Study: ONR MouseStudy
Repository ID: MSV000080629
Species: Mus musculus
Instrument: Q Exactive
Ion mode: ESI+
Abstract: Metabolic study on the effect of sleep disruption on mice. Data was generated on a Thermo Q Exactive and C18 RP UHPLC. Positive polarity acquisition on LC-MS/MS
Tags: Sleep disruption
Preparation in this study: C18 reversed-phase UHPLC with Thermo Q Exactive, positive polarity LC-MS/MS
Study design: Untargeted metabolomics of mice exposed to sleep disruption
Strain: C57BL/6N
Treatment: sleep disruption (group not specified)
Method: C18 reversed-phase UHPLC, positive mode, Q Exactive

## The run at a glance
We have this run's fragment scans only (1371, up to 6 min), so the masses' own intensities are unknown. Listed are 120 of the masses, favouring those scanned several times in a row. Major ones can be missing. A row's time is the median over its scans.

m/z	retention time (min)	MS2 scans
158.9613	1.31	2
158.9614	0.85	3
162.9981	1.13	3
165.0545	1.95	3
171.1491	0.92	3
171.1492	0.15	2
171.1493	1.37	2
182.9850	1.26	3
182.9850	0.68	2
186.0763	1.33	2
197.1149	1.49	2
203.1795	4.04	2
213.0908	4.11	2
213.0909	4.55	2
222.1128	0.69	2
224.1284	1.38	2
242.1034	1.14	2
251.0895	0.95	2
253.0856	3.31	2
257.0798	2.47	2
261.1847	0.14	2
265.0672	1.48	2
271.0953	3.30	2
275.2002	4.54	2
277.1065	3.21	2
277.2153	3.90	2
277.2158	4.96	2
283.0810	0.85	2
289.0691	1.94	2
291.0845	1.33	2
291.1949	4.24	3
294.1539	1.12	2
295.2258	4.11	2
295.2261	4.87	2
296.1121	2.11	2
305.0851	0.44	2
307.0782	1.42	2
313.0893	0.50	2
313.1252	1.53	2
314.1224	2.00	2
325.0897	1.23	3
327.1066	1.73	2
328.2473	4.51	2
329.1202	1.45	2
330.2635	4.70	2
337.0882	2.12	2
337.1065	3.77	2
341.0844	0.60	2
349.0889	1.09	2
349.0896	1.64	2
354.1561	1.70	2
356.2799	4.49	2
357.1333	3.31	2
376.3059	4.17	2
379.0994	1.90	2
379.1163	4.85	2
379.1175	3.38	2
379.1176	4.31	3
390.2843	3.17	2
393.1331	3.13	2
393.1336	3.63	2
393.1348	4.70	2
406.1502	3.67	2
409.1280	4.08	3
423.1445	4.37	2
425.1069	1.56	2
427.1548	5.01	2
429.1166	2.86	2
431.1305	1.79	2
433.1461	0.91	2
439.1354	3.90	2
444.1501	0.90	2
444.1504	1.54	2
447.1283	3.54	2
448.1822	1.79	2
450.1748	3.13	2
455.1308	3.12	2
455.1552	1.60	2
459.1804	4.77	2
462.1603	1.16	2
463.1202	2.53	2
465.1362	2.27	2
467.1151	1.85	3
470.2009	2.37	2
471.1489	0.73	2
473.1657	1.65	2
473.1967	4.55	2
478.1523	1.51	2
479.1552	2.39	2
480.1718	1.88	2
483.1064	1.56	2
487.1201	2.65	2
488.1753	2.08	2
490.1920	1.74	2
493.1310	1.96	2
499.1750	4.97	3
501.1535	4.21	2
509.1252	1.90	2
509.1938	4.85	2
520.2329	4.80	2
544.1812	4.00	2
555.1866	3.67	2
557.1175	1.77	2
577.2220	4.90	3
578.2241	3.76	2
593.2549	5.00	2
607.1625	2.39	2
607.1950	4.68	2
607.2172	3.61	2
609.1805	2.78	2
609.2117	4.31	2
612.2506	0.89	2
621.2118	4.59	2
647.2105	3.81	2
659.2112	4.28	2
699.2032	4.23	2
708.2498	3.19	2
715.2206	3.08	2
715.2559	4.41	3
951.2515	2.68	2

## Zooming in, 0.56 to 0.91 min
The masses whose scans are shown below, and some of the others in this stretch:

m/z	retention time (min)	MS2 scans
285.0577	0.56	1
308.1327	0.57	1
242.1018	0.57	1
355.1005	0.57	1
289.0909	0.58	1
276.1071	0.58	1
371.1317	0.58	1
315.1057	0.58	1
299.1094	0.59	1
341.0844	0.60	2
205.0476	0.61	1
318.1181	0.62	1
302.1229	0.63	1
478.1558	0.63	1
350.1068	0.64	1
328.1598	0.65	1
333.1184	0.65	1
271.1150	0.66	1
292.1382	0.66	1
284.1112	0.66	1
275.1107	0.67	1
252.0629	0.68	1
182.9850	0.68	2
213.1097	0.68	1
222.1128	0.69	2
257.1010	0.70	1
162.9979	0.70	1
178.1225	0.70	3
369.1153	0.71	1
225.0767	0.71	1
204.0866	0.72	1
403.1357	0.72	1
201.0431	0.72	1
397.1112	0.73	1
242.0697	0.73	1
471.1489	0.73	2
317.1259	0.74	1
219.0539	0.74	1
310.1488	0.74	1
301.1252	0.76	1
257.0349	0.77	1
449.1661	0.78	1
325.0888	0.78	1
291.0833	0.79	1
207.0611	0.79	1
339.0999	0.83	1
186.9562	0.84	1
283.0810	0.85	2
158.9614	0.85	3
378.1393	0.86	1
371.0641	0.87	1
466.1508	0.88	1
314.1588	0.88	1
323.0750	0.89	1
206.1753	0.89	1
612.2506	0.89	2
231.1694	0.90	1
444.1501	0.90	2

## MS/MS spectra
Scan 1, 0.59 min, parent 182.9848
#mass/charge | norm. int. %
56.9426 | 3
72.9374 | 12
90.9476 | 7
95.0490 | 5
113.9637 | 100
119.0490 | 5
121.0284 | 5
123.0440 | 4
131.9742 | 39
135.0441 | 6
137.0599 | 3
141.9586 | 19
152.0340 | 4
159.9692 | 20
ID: Likely inorganic or metal-containing ion.

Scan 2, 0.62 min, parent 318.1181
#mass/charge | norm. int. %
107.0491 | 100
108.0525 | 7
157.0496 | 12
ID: Tentative composition C13H20NO8+.
Peaks:
  107.0491 C7H7O+
  157.0496 C7H9O4+

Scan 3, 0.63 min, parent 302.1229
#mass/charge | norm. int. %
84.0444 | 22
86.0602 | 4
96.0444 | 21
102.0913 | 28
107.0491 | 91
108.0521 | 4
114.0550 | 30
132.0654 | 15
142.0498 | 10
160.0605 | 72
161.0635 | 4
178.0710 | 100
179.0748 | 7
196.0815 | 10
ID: Composition C13H20NO7+; not identified further.
Peaks:
  84.0444 C4H6NO+
  96.0444 C5H6NO+
  102.0913 C5H12NO+
  107.0491 C7H7O+
  114.0550 C5H8NO2+
  132.0654 C5H10NO3+
  142.0498 C6H8NO3+
  160.0605 C6H10NO4+
  178.0710 C6H12NO5+
  196.0815 C6H14NO6+

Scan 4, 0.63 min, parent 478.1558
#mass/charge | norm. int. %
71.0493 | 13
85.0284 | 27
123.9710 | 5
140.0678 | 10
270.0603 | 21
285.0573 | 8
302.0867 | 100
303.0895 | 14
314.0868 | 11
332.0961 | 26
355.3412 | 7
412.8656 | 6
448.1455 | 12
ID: Losses from the precursor: CH2O to 448.1455. By mass alone: 85.0284 C4H5O2+.

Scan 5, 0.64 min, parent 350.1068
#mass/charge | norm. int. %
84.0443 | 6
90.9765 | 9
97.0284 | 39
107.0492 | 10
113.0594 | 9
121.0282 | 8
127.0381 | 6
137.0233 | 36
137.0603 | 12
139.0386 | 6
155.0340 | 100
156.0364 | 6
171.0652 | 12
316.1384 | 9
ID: Formula candidates: C13H20NO10+ 0.63. Under C13H20NO10+: peaks explained: 171.0652 C8H11O4+, 155.0340 C7H7O4+, 139.0386 C7H7O3+, 137.0603 C8H9O2+, 137.0233 C7H5O3+, 127.0381 C6H7O3+, 121.0282 C7H5O2+, 113.0594 C6H9O2+, 107.0492 C7H7O+, 97.0284 C5H5O2+.

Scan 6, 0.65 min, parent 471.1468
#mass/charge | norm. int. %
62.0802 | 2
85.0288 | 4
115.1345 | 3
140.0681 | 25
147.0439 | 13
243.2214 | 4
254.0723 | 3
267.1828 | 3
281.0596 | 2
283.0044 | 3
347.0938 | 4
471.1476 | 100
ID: Composition C19H28NaO12+; not identified further. This scan alone may not settle the call.

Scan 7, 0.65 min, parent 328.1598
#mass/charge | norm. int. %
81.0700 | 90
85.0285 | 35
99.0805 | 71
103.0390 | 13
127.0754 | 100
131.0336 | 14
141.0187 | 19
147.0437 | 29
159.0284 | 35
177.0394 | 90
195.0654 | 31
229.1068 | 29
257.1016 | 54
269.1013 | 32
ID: Tentative composition C12H26NO9+.
Peaks:
  81.0700 C6H9+
  85.0285 C4H5O2+
  99.0805 C6H11O+
  103.0390 C4H7O3+
  127.0754 C7H11O2+
  131.0336 C5H7O4+
  141.0187 C6H5O4+
  159.0284 C6H7O5+
  177.0394 C6H9O6+
  195.0654 C10H11O4+
  229.1068 C11H17O5+
  257.1016 C12H17O6+

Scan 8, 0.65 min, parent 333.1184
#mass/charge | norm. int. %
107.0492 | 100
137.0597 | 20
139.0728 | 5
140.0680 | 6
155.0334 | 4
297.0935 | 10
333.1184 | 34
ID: Ion C14H21O9+, likely [M+H]+ of C14H20O9; structure open. Likely class: Organooxygen compounds. This scan alone may not settle the call.
Peaks:
  107.0492 C7H7O+
  137.0597 C8H9O2+
  155.0334 C7H7O4+
  333.1184 C14H21O9+ (precursor)

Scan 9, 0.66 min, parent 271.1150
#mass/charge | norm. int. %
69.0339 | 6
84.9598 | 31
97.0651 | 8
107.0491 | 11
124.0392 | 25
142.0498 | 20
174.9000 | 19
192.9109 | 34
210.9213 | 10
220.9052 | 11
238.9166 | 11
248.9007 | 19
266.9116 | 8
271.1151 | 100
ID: Likely inorganic or metal-containing ion. This scan alone may not settle the call.

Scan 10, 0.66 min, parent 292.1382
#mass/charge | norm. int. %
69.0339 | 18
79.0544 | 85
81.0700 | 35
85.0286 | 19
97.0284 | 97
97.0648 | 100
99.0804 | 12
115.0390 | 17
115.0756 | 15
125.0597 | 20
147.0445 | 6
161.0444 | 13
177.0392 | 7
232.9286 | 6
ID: Tentative composition C12H22NO7+.
Peaks:
  69.0339 C4H5O+
  79.0544 C6H7+
  81.0700 C6H9+
  85.0286 C4H5O2+
  97.0284 C5H5O2+
  97.0648 C6H9O+
  99.0804 C6H11O+
  115.0390 C5H7O3+
  115.0756 C6H11O2+
  125.0597 C7H9O2+
  161.0444 C6H9O5+
  177.0392 C6H9O6+

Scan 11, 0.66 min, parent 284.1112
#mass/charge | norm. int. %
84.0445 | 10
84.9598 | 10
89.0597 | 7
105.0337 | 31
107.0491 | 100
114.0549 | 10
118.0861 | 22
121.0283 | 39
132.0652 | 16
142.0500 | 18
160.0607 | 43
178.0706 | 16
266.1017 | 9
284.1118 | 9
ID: Formula candidates: C13H18NO6+ 0.79. If right, neutral C13H17NO6, [M+H]+. Under C13H18NO6+: fragments: 266.1017 C13H16NO5+, 178.0706 C6H12NO5+, 160.0607 C6H10NO4+, 142.0500 C6H8NO3+, 132.0652 C5H10NO3+, 121.0283 C7H5O2+, 118.0861 C5H12NO2+, 114.0549 C5H8NO2+, 107.0491 C7H7O+, 105.0337 C7H5O+, 89.0597 C4H9O2+, 84.0445 C4H6NO+. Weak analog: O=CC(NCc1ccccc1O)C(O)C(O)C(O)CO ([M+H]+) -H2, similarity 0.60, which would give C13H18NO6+.

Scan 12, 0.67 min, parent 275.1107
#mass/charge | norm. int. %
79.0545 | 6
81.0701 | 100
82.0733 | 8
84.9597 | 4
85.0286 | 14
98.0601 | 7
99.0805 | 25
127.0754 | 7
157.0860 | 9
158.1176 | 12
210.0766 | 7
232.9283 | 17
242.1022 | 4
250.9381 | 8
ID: By mass alone: 85.0286 C4H5O2+, 81.0701 C6H9+, 79.0545 C6H7+.

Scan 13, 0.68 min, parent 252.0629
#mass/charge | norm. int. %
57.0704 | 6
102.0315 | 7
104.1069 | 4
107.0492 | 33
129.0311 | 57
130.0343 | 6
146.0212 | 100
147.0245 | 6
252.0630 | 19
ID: By mass alone: 57.0704 C4H9+. Formula candidates: C8H15NO6P+ 0.45.

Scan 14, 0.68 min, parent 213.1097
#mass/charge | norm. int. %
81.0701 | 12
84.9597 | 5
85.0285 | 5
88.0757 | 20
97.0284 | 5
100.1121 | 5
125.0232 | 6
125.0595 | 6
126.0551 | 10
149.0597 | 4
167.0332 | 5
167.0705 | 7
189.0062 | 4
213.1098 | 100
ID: By mass alone: 88.0757 C4H10NO+.

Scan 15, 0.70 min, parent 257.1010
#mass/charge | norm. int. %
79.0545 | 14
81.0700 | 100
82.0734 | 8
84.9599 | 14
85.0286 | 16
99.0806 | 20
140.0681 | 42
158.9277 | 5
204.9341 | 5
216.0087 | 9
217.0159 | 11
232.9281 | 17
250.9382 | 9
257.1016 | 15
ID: Tentative composition C12H17O6+.
Peaks:
  79.0545 C6H7+
  81.0700 C6H9+
  85.0286 C4H5O2+
  99.0806 C6H11O+
  257.1016 C12H17O6+ (precursor)

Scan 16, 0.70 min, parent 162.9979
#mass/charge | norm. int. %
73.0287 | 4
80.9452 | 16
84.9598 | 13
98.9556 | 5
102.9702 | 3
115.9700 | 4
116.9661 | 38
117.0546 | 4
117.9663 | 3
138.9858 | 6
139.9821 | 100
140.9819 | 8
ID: Likely inorganic or metal-containing ion.

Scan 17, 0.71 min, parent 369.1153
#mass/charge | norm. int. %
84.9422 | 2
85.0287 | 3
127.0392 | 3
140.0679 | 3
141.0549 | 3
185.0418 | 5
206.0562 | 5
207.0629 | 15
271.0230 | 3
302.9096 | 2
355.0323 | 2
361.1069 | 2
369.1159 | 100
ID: Ion C15H22NaO9+, likely [M+Na]+ of C15H22O9; structure open.
Ranked candidates for C15H22O9 [M+Na]+:
  10% COc1cc(COC2OC(CO)C(O)C(O)C2O)cc(OC)c1O
  90% other
Peaks:
  85.0287 C4H5O2+
  127.0392 C6H7O3+
  141.0549 C7H9O3+
  185.0418 C6H10NaO5+
  206.0562 C9H11NaO4+•
  207.0629 C9H12NaO4+
  369.1159 C15H22NaO9+ (precursor)

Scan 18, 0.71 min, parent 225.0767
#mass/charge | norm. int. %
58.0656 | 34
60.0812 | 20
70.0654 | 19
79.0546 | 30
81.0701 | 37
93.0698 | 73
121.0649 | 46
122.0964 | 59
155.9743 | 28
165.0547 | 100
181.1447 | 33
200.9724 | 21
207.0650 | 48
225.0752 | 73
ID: Losses from the precursor: C2H4O2 to 165.0547. By mass alone: 93.0698 C7H9+, 81.0701 C6H9+, 79.0546 C6H7+, 70.0654 C4H8N+, 60.0812 C3H10N+, 58.0656 C3H8N+.

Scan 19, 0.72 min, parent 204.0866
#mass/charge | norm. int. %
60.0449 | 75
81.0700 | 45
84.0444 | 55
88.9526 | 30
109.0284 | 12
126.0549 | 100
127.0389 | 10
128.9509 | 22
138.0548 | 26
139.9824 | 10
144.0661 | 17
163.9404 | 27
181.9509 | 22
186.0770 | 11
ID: Tentatively N-acetylglucosamine, CC(=O)NC1C(O)OC(CO)C(O)C1O or a related isomer (C8H15NO6, [M+H-H2O]+).
Ranked candidates:
  19% N-acetylglucosamine, CC(=O)NC1C(O)OC(CO)C(O)C1O as [M+H-H2O]+
  8% N-Acetyl-glucopyranosylamine, CC(=O)NC1OC(CO)C(O)C(O)C1O as [M+H-H2O]+
  6% CC1=NC2C(O1)OC(CO)C(O)C2O as [M+H]+
  4% N-Acetyl-D-Mannosamine, CC(=O)NC(C=O)C(O)C(O)C(O)CO as [M+H-H2O]+
  63% other
Peaks:
  60.0449 C2H6NO+
  81.0700 C6H9+
  84.0444 C4H6NO+
  109.0284 C6H5O2+
  126.0549 C6H8NO2+ (loss of C2H6O3)
  127.0389 C6H7O3+ (loss of C2H7NO2)
  138.0548 C7H8NO2+
  144.0661 C6H10NO3+ (loss of C2H4O2)
  186.0770 C8H12NO4+ (loss of H2O)

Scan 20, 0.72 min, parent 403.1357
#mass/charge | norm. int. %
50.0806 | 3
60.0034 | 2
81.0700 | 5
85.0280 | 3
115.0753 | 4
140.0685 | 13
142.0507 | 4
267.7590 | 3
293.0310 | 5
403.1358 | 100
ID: By mass alone: 142.0507 C6H8NO3+, 85.0280 C4H5O2+, 81.0700 C6H9+.

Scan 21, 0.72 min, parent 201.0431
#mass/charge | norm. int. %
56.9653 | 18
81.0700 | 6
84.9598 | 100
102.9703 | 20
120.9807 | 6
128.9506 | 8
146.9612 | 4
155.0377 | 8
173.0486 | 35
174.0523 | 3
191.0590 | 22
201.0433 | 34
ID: Likely inorganic or metal-containing ion.

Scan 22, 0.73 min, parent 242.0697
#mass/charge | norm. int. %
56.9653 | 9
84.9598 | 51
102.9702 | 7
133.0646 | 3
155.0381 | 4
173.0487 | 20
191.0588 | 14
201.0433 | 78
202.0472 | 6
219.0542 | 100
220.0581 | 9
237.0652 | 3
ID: Likely calcium adduct ion: CaC9H16NO4+.

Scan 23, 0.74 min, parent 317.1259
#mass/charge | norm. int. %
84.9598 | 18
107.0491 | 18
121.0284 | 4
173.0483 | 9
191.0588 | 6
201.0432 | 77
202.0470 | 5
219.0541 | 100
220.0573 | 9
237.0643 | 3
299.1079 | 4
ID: Likely metal adduct ion.

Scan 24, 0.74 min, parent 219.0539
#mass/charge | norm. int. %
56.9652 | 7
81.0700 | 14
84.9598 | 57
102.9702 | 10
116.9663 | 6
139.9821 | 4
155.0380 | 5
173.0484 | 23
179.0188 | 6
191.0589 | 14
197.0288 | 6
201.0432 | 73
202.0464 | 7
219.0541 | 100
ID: Likely calcium adduct ion: CaC7H15O5+.

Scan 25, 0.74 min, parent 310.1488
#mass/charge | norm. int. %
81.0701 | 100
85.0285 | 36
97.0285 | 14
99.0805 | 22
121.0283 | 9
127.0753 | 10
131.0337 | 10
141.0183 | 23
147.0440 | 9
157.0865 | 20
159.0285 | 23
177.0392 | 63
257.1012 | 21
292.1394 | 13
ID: Ion C12H24NO8+, likely [M+NH4]+ of C12H20O8; structure open.
Peaks:
  81.0701 C6H9+
  85.0285 C4H5O2+
  97.0285 C5H5O2+
  99.0805 C6H11O+
  121.0283 C7H5O2+
  127.0753 C7H11O2+
  131.0337 C5H7O4+
  141.0183 C6H5O4+
  157.0865 C8H13O3+
  159.0285 C6H7O5+
  177.0392 C6H9O6+
  257.1012 C12H17O6+ (loss of 2 H2O + NH3)
  292.1394 C12H22NO7+ (loss of H2O)

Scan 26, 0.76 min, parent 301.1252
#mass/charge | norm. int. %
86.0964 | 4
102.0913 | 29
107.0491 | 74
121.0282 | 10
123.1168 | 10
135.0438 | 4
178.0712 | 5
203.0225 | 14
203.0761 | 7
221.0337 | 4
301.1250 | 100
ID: Ion C12H22NaO7+, likely [M+Na]+ of C12H22O7; structure open. This ion alone may not settle the call.
Peaks:
  107.0491 C7H7O+
  121.0282 C7H5O2+
  123.1168 C9H15+
  135.0438 C8H7O2+
  301.1250 C12H22NaO7+ (precursor)

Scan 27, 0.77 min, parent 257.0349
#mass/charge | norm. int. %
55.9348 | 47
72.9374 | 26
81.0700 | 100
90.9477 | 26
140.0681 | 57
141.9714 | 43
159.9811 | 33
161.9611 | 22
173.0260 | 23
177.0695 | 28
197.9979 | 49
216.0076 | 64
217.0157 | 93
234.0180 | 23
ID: Losses from the precursor: HPO3 to 177.0695.

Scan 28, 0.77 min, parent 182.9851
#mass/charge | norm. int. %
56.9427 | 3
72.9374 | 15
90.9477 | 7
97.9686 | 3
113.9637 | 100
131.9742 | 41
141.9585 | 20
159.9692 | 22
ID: Likely inorganic or metal-containing ion.

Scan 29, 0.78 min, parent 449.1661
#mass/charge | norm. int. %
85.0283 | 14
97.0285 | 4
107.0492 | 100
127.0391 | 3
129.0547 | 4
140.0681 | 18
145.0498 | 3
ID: Tentative composition C19H29O12+. This ion alone may not settle the call.
Peaks:
  85.0283 C4H5O2+
  97.0285 C5H5O2+
  107.0492 C7H7O+
  129.0547 C6H9O3+

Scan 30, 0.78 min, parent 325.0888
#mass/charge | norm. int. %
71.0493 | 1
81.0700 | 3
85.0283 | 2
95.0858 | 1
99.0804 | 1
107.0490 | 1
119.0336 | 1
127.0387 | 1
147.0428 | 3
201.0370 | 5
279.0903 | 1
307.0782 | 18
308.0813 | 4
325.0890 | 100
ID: Tentative composition C13H18NaO8+.
Peaks:
  81.0700 C6H9+
  85.0283 C4H5O2+
  119.0336 C4H7O4+
  127.0387 C6H7O3+
  201.0370 C6H10NaO6+
  307.0782 C13H16NaO7+ (loss of H2O)
  325.0890 C13H18NaO8+ (precursor)

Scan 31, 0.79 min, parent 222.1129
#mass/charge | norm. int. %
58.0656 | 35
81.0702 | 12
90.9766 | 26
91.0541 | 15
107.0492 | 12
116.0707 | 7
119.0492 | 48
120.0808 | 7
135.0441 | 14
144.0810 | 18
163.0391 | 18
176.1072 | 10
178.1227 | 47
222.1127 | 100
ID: Ion C12H16NO3+, likely [M+H]+ of C12H15NO3; structure open.
Peaks:
  58.0656 C3H8N+
  81.0702 C6H9+
  91.0541 C7H7+
  107.0492 C7H7O+
  116.0707 C5H10NO2+
  119.0492 C8H7O+
  120.0808 C8H10N+
  135.0441 C8H7O2+ (loss of C4H9NO)
  144.0810 C10H10N+ (loss of C2H6O3)
  163.0391 C9H7O3+ (loss of C3H9N)
  176.1072 C11H14NO+ (loss of CH2O2)
  178.1227 C11H16NO+ (loss of CO2)
  222.1127 C12H16NO3+ (precursor)

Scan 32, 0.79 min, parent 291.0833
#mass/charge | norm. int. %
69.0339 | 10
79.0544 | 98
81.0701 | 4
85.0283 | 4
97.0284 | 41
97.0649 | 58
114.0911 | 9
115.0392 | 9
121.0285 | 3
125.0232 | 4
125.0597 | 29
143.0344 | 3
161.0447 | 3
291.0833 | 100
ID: By mass alone: 115.0392 C5H7O3+, 79.0544 C6H7+, 69.0339 C4H5O+. Formula candidates: C10H15N2O8+ 0.17; C13H16NaO6+ 0.08.

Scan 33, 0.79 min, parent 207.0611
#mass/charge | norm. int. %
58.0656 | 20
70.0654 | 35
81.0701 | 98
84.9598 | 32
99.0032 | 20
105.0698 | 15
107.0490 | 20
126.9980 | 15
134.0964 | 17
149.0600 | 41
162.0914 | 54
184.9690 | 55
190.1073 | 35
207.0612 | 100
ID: By mass alone: 105.0698 C8H9+, 81.0701 C6H9+.

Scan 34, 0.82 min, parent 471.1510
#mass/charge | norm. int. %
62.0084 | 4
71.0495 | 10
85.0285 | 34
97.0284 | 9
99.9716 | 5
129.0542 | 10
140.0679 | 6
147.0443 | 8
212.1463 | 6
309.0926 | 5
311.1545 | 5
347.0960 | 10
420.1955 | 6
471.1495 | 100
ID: By mass alone: 85.0285 C4H5O2+.

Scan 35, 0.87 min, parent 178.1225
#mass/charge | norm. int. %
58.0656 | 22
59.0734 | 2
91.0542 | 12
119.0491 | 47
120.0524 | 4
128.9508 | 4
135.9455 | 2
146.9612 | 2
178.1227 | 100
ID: Composition C11H16NO+; not identified further.
Ranked candidates for C11H16NO [M]+:
  34% (3-formylphenyl)methyl-trimethylazanium, C[N+](C)(C)Cc1cccc(C=O)c1
  27% (2-formylphenyl)methyl-trimethylazanium, C[N+](C)(C)Cc1ccccc1C=O
  16% trimethyl(phenacyl)azanium, C[N+](C)(C)CC(=O)c1ccccc1
  4% (4-formylphenyl)methyl-trimethylazanium, C[N+](C)(C)Cc1ccc(C=O)cc1
  19% other
Peaks:
  58.0656 C3H8N+
  91.0542 C7H7+ (loss of C4H9NO)
  119.0491 C8H7O+ (loss of C3H9N)
  178.1227 C11H16NO+ (precursor)

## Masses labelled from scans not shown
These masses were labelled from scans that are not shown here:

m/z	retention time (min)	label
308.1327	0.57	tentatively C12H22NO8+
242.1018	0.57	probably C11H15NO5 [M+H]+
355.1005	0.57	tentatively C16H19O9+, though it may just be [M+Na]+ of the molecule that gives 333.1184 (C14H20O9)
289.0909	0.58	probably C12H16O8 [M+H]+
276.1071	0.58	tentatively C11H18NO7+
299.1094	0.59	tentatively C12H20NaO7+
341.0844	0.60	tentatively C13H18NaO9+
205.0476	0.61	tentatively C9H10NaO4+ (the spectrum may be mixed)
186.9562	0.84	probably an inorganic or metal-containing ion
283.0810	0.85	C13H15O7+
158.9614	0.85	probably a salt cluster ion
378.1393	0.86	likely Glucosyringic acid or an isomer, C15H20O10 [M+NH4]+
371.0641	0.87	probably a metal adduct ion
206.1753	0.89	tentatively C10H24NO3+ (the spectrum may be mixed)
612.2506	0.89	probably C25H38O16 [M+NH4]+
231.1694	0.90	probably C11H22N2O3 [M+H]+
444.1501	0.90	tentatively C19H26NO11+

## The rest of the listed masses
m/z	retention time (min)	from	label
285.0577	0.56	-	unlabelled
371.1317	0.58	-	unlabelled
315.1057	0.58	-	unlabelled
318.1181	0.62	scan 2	tentatively C13H20NO8+
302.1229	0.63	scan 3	C13H20NO7+
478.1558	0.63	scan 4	unlabelled
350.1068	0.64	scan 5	unlabelled
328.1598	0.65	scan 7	tentatively C12H26NO9+
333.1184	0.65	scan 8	probably C14H20O9 [M+H]+
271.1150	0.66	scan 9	probably an inorganic or metal-containing ion
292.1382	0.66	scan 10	tentatively C12H22NO7+
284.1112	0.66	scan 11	unlabelled
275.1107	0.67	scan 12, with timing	probably [M+H-H2O]+ of the molecule that gives 310.1488 (C12H20O8)
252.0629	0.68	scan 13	unlabelled
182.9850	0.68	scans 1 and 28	probably an inorganic or metal-containing ion
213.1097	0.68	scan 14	unlabelled
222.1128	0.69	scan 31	probably C12H15NO3 [M+H]+
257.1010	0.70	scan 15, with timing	probably [M+H-2H2O]+ of the molecule that gives 310.1488 (C12H20O8)
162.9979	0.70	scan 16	probably an inorganic or metal-containing ion
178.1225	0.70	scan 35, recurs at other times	C11H16NO+ (perhaps background, or a peak's tail)
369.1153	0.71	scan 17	probably C15H22O9 [M+Na]+
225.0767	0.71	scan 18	unlabelled
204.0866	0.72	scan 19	tentatively N-acetylglucosamine or an isomer, C8H15NO6 [M+H-H2O]+
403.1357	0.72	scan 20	unlabelled
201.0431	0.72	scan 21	probably an inorganic or metal-containing ion
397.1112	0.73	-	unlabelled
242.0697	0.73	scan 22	probably a calcium adduct ion
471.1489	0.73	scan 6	probably C19H28NaO12+
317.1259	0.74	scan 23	probably a metal adduct ion
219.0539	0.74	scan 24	probably a calcium adduct ion
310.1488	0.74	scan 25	probably C12H20O8 [M+NH4]+
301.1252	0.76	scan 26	probably C12H22O7 [M+Na]+
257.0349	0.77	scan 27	unlabelled
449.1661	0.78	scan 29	tentatively C19H29O12+
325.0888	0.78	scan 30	tentatively C13H18NaO8+
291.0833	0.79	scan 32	unlabelled
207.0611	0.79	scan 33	unlabelled
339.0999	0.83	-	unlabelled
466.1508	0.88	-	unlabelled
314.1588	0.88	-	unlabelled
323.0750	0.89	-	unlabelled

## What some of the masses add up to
- At 0.74 min, 3 masses probably come from one molecule, C12H20O8: 310.1488 [M+NH4]+, 275.1107 [M+H-H2O]+ and 257.1010 [M+H-2H2O]+.